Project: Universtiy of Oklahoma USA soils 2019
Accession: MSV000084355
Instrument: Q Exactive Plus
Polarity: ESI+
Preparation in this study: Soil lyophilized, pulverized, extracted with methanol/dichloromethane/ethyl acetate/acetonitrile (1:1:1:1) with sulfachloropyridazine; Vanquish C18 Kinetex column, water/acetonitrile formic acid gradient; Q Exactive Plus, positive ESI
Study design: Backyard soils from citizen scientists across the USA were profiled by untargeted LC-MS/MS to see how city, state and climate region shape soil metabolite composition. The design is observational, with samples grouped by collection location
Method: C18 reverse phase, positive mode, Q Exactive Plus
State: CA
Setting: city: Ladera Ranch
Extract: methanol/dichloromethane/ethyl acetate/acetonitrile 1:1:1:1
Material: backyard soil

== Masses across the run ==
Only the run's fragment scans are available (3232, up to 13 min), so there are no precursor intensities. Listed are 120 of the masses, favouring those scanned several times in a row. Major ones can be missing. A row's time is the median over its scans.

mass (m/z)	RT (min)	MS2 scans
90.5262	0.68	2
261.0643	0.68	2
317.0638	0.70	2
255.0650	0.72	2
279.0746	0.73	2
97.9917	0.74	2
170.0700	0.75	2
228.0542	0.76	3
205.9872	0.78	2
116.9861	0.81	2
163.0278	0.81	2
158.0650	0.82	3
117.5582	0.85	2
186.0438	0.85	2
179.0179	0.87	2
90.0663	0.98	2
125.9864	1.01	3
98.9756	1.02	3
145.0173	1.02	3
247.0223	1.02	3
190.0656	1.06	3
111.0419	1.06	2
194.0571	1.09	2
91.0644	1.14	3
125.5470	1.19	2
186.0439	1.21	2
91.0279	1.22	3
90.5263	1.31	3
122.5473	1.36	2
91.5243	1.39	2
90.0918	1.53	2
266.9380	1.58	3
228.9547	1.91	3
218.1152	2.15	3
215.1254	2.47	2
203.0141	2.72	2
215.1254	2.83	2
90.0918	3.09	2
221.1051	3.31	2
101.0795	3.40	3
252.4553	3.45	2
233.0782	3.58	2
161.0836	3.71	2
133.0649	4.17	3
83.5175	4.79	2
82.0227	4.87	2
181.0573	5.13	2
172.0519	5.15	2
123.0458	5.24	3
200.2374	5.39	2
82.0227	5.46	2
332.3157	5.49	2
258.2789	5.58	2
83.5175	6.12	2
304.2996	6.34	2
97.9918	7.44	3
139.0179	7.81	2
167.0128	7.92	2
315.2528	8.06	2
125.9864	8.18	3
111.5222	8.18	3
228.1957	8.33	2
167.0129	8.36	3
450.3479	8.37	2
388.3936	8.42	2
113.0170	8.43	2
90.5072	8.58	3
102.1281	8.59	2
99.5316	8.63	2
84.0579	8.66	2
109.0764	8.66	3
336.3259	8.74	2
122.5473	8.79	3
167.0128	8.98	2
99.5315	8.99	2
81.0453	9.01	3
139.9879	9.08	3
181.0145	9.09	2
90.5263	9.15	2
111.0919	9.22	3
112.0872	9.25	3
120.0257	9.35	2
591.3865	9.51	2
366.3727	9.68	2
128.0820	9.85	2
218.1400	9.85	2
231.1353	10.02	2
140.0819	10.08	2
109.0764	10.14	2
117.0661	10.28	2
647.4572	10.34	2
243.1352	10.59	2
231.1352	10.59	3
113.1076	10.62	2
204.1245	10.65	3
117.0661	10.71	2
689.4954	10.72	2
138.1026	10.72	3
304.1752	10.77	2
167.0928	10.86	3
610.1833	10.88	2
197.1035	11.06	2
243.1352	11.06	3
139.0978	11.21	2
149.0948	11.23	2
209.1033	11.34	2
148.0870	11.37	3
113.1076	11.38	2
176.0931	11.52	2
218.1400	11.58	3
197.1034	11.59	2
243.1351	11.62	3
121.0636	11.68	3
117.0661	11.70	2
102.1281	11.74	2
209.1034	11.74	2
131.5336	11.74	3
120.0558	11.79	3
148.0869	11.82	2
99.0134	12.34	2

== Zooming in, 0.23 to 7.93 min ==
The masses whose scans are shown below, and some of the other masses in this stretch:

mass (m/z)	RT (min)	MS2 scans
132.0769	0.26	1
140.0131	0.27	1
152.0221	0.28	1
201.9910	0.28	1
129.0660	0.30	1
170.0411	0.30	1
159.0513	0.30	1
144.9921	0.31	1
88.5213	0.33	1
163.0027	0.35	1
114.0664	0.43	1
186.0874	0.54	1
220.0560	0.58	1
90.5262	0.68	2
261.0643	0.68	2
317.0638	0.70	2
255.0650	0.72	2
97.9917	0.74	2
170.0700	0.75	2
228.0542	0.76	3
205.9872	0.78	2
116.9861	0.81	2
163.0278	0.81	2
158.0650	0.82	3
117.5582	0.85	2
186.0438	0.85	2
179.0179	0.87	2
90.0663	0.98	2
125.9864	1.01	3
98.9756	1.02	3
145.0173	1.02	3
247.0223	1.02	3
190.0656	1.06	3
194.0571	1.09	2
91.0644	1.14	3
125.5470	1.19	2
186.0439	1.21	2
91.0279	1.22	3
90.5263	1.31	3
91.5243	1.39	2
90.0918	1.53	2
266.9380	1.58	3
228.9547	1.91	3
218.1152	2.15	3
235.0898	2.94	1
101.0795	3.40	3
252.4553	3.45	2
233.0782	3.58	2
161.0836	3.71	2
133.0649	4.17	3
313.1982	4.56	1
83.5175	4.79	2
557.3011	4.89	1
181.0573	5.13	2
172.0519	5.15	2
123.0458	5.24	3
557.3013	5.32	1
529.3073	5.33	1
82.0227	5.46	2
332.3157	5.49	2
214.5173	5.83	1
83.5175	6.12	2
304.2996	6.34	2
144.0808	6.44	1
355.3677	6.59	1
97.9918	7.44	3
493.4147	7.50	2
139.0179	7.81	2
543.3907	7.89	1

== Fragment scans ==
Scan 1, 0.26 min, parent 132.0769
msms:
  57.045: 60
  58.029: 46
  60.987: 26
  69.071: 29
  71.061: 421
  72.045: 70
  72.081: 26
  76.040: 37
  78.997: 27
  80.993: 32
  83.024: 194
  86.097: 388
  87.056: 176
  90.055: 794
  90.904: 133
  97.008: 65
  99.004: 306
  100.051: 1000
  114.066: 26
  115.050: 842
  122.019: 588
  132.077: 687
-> Ion C4H10N3O2+, likely [M+H]+ of C4H9N3O2; structure open. (p = 0.92).
Peak assignments: 57.045 C2H5N2+ (C2H5NO2 lost); 58.029 C2H4NO+ (C2H6N2O lost); 71.061 C3H7N2+ (CH3NO2 lost); 72.045 C3H6NO+ (CH4N2O lost); 83.024 C3H3N2O+; 87.056 C3H7N2O+ (CH3NO lost); 90.055 C3H8NO2+ (CH2N2 lost); 100.051 C3H6N3O+ (CH4O lost); 115.050 C4H7N2O2+ (NH3 lost); 132.077 C4H10N3O2+ (precursor)
Ranked candidates for C4H9N3O2 [M+H]+: Creatine, CN(CC(=O)O)C(=N)N 19%; other 81%

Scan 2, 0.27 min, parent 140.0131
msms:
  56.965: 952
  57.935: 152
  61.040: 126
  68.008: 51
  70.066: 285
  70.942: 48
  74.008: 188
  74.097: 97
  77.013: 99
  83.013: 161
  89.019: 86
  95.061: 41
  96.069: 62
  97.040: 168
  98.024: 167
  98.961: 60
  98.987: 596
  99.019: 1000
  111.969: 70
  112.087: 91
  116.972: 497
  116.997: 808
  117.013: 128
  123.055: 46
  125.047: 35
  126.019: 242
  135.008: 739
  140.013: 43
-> No annotation.

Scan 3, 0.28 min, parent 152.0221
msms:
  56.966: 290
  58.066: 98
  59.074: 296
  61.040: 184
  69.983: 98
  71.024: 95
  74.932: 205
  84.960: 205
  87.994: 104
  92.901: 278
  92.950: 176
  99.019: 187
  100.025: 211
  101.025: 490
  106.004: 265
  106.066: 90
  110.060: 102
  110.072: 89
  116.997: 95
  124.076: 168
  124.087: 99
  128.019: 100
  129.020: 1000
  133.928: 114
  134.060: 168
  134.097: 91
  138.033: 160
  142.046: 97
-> Precursor loses C3H9N to 92.950. Small ions: 71.024 C2H3N2O+.

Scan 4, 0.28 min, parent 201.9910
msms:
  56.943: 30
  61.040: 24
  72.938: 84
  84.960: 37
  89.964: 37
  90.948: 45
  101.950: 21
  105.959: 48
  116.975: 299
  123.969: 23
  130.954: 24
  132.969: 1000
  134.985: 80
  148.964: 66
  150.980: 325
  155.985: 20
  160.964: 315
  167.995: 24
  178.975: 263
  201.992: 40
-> Reads as inorganic or metal-containing ion. (p = 0.80)

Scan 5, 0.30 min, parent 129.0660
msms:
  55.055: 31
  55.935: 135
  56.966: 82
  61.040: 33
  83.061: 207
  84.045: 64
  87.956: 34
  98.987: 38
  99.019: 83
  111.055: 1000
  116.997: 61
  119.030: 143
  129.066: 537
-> Ion C5H9N2O2+, likely [M+H]+ of C5H8N2O2; structure open. (p = 0.90).
Peak assignments: 83.061 C4H7N2+ (CH2O2 lost); 84.045 C4H6NO+ (CH3NO lost); 99.019 C3H3N2O2+ (C2H6 lost); 111.055 C5H7N2O+ (H2O lost); 129.066 C5H9N2O2+ (precursor)

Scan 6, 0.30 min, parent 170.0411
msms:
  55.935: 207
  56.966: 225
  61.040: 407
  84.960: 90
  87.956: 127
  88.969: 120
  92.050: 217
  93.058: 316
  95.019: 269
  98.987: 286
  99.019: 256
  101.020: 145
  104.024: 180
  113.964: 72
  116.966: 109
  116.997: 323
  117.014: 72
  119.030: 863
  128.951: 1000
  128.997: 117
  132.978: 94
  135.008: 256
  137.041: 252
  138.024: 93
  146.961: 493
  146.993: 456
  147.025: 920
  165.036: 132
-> Unassigned.

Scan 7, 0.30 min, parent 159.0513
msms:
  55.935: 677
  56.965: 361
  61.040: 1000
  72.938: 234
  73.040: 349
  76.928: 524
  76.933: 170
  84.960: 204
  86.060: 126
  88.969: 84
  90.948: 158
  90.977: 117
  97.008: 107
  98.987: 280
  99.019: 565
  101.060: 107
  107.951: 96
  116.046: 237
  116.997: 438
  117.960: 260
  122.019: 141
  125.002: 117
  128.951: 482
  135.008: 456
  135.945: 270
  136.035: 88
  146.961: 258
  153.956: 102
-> [M+H]+ of C4H6N4O3; a weak lead is allantonin, NC(=O)Nc1[nH]c(=O)[nH]c1O or something close to it. Some main peaks are unassigned, so the spectrum may be mixed.

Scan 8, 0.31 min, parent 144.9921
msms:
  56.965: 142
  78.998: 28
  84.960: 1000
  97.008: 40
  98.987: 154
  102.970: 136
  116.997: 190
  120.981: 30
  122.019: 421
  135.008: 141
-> Reads as inorganic or metal-containing ion. (p = 0.80)

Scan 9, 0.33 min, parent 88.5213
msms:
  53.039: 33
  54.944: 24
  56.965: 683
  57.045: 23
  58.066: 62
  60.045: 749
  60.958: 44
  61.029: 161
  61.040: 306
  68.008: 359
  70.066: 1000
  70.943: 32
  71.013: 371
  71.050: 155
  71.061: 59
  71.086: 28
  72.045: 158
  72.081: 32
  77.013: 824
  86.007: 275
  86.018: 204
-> Not annotated.

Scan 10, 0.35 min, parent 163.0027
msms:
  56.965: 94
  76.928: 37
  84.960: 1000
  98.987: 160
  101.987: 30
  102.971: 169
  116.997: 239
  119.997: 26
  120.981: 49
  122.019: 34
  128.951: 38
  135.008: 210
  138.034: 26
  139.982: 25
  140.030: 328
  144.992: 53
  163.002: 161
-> Reads as inorganic or metal-containing ion. (p = 0.80)

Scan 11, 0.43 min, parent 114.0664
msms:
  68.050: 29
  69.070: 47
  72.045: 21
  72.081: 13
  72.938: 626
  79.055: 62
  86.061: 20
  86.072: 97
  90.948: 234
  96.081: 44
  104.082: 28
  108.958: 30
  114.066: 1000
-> Tentative composition C4H8N3O+.

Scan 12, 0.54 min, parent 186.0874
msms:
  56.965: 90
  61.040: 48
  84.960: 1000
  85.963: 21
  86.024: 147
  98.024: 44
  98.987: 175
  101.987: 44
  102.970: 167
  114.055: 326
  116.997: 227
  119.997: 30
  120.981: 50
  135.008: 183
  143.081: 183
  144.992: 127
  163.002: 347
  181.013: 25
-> Precursor loses HNCO to 143.081. Small ions: 143.081 C6H11N2O2+, 114.055 C5H8NO2+, 86.024 C3H4NO2+.

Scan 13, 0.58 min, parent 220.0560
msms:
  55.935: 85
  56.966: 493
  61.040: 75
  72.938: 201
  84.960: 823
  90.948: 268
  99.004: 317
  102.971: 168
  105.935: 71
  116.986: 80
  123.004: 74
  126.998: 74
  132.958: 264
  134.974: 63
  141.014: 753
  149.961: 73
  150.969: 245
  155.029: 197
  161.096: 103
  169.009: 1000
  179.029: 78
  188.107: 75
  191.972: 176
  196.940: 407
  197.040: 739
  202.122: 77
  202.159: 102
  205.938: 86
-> No confident match or formula.

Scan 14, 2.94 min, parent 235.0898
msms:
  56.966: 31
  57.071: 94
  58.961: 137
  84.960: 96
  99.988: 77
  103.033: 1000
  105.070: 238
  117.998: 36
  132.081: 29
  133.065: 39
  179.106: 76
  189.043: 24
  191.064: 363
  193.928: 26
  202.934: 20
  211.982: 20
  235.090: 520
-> Tentative formulas, best first: C12H15N2OS+, score 0.80. The first would be C12H14N2OS as [M+H]+. Assuming C12H15N2OS+: fragment formulas: 191.064 C10H11N2S+, 105.070 C8H9+, 103.033 C3H7N2S+, 57.071 C4H9+.

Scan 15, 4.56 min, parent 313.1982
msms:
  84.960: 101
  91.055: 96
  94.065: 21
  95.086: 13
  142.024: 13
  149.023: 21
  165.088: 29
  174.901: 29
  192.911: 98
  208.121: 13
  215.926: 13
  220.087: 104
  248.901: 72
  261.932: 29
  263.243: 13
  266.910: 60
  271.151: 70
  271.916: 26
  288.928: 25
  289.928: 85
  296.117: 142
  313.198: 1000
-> Tentative composition C15H30NaO5+. This spectrum alone may not be enough to confirm it.

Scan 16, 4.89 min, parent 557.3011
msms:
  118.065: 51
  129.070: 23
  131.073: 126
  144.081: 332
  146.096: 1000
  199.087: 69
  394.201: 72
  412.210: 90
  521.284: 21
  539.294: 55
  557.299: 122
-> Ion C34H41N2O5+, likely [M+H]+ of C34H40N2O5; structure open. (p = 0.83).
Peak assignments: 118.065 C8H8N+; 131.073 C9H9N+•; 144.081 C10H10N+; 146.096 C10H12N+; 199.087 C12H11N2O+; 394.201 C24H28NO4+ (C10H13NO lost); 412.210 C24H30NO5+ (C10H11N lost); 539.294 C34H39N2O4+ (H2O lost); 557.299 C34H41N2O5+ (precursor)
Ranked candidates for C34H40N2O5 [M+H]+: Chaetoglobosin K, CCC1C2C(C(C)c3c[nH]c4ccccc34)N=C(O)C23C(=O)C=CC(=O)C(O)C(C)=CC(C)CC=CC3C2OC12C 38%; CCC1C2C(C(C)c3c[nH]c4ccccc34)NC(=O)C23C(=O)CC2C(=O)C(O)=C(C)C2C(C)CC=CC3C2OC12C 13%; CCC1C(C)=C(O)C2C=CCC(C)C=C(C)C(O)C(=O)C=CC(=O)C23C(=O)NC(C(C)c2c[nH]c4ccccc24)C13 11%; other 38%

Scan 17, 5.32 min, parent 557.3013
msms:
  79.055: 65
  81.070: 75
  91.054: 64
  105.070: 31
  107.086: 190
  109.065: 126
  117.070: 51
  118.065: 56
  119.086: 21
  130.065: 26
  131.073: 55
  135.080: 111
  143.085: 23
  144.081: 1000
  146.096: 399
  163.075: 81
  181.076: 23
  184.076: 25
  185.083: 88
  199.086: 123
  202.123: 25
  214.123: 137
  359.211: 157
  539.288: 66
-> Tentative composition C34H41N2O5+. (p = 0.61).
Peak assignments: 79.055 C6H7+; 81.070 C6H9+; 91.054 C7H7+; 107.086 C8H11+; 109.065 C7H9O+; 117.070 C9H9+; 118.065 C8H8N+; 135.080 C9H11O+; 144.081 C10H10N+; 146.096 C10H12N+; 163.075 C10H11O2+; 199.086 C12H11N2O+; 214.123 C14H16NO+; 359.211 C24H27N2O+ (C10H14O4 lost)
Ranked candidates for C34H40N2O5 [M+H]+: Chaetoglobosin K, CCC1C2C(C(C)c3c[nH]c4ccccc34)N=C(O)C23C(=O)C=CC(=O)C(O)C(C)=CC(C)CC=CC3C2OC12C 31%; CCC1C2C(C(C)c3c[nH]c4ccccc34)NC(=O)C23C(=O)CC2C(=O)C(O)=C(C)C2C(C)CC=CC3C2OC12C 6%; Chaetoglobosin L, C=C1C(O)C2C=CCC(C)C=C(C)C(O)C(=O)C=CC(=O)C23C(O)=NC(C(C)c2c[nH]c4ccccc24)C3C1CC 6%; CCC1C(C)=C(O)C2C=CCC(C)C=C(C)C(O)C(=O)C=CC(=O)C23C(=O)NC(C(C)c2c[nH]c4ccccc24)C13 4%; CCC1C2OC2C2C=CCC(C)C=C(C)C(O)C(=O)C=CCC(=O)C23C(=O)NC(C(C)c2c[nH]c4ccccc24)C13 3%; other 50%

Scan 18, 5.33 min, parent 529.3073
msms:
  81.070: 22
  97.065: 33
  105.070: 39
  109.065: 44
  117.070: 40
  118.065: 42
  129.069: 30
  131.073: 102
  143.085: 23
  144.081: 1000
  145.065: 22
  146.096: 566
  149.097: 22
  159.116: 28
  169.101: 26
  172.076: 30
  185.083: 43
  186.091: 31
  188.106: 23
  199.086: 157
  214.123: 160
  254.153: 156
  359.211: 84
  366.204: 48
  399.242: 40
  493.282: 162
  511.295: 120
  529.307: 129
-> Small ions: 146.096 C10H12N+, 144.081 C10H10N+.

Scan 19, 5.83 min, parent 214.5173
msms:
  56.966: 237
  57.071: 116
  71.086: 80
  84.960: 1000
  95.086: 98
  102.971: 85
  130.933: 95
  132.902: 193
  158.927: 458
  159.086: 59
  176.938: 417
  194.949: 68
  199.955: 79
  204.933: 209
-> Reads as inorganic or metal-containing ion. (p = 0.65)

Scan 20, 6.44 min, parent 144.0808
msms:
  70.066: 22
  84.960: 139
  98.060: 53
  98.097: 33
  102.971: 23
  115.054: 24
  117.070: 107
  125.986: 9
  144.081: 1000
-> Tentative composition C10H10N+.

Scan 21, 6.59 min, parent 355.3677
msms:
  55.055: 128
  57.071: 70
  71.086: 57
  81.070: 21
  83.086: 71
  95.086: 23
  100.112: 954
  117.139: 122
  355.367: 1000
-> [M+H]+ of C22H46N2O; a weak lead is N-(6-aminohexyl)hexadecanamide, CCCCCCCCCCCCCCCC(=O)NCCCCCCN or something close to it. (p = 0.65).
Peak assignments: 55.055 C4H7+; 57.071 C4H9+; 71.086 C5H11+; 83.086 C6H11+; 100.112 C6H14N+; 117.139 C6H17N2+; 355.367 C22H47N2O+ (precursor)

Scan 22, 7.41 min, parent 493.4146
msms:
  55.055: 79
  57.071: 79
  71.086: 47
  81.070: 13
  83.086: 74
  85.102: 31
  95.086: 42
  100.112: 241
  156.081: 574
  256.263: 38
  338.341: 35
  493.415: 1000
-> Ion C33H53N2O+, likely [M]+ of C33H53N2O; structure open. (p = 0.85).
Peak assignments: 55.055 C4H7+; 57.071 C4H9+; 71.086 C5H11+; 83.086 C6H11+; 85.102 C6H13+; 95.086 C7H11+; 100.112 C6H14N+; 156.081 C11H10N+; 256.263 C16H34NO+; 338.341 C22H44NO+ (C11H9N lost); 493.415 C33H53N2O+ (precursor)

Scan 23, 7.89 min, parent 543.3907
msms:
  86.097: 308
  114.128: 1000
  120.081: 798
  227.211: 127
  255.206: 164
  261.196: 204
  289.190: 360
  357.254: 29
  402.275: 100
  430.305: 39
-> Ion C31H51N4O4+, likely [M+H]+ of C31H50N4O4; structure open. (p = 0.74). Class: Carboxylic acids and derivatives.
Peak assignments: 86.097 C5H12N+; 114.128 C7H16N+; 120.081 C8H10N+; 227.211 C13H27N2O+; 255.206 C14H27N2O2+; 261.196 C16H25N2O+; 289.190 C17H25N2O2+; 402.275 C23H36N3O3+ (C8H15NO lost)

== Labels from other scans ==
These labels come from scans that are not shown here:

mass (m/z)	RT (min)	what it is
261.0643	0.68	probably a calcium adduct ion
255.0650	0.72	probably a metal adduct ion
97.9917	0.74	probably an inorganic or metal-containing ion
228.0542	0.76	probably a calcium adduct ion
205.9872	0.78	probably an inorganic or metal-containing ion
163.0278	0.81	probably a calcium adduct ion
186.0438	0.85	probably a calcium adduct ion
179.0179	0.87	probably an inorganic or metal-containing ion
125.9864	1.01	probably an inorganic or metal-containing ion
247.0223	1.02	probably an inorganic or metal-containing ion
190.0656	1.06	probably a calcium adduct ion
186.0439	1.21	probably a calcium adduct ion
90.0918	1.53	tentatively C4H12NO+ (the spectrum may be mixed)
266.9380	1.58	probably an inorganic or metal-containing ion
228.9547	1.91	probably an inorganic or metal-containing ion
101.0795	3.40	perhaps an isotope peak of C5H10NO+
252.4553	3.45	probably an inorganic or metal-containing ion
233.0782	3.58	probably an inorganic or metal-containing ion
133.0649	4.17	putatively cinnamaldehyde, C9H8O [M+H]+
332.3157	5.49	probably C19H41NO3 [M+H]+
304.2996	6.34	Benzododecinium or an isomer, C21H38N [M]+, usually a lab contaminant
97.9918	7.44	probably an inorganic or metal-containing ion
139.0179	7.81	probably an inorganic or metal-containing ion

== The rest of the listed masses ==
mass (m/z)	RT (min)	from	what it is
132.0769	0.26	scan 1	probably C4H9N3O2 [M+H]+
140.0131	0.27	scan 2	unknown
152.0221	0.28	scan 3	unknown
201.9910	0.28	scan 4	probably an inorganic or metal-containing ion
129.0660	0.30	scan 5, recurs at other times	probably C5H8N2O2 [M+H]+ (perhaps background, or a peak's tail)
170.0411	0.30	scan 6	unknown
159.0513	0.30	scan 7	tentatively allantonin or an isomer, C4H6N4O3 [M+H]+ (the spectrum may be mixed)
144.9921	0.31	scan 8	probably an inorganic or metal-containing ion
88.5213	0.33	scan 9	unknown
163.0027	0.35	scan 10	probably an inorganic or metal-containing ion
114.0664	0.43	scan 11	tentatively C4H8N3O+
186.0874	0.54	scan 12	unknown
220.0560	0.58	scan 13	unknown
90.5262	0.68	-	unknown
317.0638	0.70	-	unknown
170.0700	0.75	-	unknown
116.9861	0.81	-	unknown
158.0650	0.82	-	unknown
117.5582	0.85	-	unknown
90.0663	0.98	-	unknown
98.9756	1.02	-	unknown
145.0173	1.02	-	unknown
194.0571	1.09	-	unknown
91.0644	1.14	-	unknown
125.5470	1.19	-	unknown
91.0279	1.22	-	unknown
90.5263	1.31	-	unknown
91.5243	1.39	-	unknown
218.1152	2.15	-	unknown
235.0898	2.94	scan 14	unknown
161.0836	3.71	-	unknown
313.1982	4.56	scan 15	tentatively C15H30NaO5+
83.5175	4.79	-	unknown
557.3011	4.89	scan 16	probably C34H40N2O5 [M+H]+
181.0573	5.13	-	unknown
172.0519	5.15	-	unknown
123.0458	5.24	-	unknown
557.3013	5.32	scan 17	tentatively C34H41N2O5+
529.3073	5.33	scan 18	unknown
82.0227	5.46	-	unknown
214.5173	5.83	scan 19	probably an inorganic or metal-containing ion
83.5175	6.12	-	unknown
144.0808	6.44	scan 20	tentatively C10H10N+
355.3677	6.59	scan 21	tentatively N-(6-aminohexyl)hexadecanamide or an isomer, C22H46N2O [M+H]+, usually a lab contaminant
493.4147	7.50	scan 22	probably C33H53N2O [M]+
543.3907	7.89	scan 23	probably C31H50N4O4 [M+H]+